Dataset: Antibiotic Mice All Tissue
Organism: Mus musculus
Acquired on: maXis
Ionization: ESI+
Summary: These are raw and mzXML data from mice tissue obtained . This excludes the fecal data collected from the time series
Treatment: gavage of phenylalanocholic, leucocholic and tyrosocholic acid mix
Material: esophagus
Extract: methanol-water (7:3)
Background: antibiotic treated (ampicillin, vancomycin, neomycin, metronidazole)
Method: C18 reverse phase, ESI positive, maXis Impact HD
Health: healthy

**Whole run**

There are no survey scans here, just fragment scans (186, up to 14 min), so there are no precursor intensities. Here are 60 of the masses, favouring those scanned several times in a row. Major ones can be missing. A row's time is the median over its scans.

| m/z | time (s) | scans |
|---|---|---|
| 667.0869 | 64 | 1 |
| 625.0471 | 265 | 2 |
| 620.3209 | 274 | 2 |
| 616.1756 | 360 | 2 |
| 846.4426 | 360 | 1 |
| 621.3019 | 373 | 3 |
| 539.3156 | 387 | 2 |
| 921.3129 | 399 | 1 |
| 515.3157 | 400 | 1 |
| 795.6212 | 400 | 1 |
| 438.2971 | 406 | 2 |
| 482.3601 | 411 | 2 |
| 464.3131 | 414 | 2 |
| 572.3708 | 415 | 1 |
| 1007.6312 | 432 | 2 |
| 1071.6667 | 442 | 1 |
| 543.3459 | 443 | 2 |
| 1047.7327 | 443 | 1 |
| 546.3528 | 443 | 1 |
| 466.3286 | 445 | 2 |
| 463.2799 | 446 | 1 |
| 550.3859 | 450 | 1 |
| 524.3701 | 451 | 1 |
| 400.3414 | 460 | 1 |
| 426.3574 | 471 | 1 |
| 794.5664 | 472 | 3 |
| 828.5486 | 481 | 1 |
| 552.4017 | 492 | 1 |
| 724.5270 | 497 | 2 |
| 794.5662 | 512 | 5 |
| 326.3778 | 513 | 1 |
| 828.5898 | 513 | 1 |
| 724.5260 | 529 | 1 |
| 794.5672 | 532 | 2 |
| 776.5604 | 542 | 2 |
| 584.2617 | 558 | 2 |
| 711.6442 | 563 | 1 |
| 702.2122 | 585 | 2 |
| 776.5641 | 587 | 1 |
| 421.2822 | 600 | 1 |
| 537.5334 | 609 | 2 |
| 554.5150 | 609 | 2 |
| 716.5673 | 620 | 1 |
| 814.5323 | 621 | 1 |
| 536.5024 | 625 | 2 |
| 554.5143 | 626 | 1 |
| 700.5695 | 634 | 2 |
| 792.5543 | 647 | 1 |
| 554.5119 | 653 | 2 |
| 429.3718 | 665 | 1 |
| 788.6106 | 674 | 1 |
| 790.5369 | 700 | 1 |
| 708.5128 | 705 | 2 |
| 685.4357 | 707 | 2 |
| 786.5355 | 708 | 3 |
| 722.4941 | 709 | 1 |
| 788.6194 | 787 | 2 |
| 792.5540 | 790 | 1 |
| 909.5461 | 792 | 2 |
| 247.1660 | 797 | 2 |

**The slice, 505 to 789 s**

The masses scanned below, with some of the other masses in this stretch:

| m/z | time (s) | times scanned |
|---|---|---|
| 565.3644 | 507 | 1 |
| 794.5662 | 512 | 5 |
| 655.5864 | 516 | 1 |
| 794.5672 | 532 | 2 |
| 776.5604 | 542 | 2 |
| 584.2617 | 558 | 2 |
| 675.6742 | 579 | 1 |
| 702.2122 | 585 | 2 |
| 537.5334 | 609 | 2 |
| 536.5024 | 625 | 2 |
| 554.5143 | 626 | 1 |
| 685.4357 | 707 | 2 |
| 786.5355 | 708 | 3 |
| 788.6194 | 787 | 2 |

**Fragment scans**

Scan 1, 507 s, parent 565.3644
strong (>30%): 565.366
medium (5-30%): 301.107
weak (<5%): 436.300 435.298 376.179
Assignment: C29H54N2NaO5S+; most likely C29H54N2O5S as [M+Na]+. No structure assigned. Another ion of the same compound would help confirm this. Confidence 0.90.

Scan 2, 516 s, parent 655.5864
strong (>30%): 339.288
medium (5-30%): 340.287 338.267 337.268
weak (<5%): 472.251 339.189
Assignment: Ion formula C38H80NaO6+; adduct and structure open. Confidence 0.91.
Peaks: 339.288 C21H39O3+

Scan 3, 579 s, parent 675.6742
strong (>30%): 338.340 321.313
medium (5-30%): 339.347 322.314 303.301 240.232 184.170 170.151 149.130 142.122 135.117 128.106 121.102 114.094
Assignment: Ion formula C44H87N2O2+; adduct and structure open. Confidence 0.99. Class: Fatty Acyls.
Peaks: 338.340 C22H44NO+; 321.313 C22H41O+; 303.301 C17H39N2O2+; 240.232 C15H30NO+; 142.122 C8H16NO+; 135.117 C10H15+; 128.106 C7H14NO+

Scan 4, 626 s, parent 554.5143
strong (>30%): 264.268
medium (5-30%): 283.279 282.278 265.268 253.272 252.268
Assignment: C34H68NO4+; most likely C34H67NO4 as [M+H]+. No structure assigned. Confidence 0.98.
Peaks: 282.278 C18H36NO+; 264.268 C18H34N+; 252.268 C17H34N+

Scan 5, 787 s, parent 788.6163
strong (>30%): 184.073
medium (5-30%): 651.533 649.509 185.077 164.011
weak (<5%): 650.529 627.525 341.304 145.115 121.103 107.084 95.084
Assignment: Fragments are those of a phosphatidylcholine. Mass fits PC 36:1, C44H86NO8P, as [M+H]+.

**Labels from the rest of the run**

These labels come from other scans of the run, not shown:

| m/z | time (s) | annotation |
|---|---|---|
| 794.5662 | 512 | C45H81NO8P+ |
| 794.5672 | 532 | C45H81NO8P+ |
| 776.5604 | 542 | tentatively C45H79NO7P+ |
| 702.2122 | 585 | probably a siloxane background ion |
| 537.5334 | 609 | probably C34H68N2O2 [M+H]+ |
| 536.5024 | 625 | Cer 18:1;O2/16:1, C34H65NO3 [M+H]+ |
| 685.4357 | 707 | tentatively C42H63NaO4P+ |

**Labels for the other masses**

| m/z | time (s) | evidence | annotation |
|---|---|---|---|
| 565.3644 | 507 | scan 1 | probably C29H54N2O5S [M+Na]+ |
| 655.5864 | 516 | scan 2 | C38H80NaO6+ |
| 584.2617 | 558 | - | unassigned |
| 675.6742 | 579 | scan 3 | C44H87N2O2+ |
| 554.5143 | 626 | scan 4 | probably C34H67NO4 [M+H]+ |
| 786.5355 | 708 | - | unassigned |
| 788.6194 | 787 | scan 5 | PC 36:1, C44H86NO8P [M+H]+ |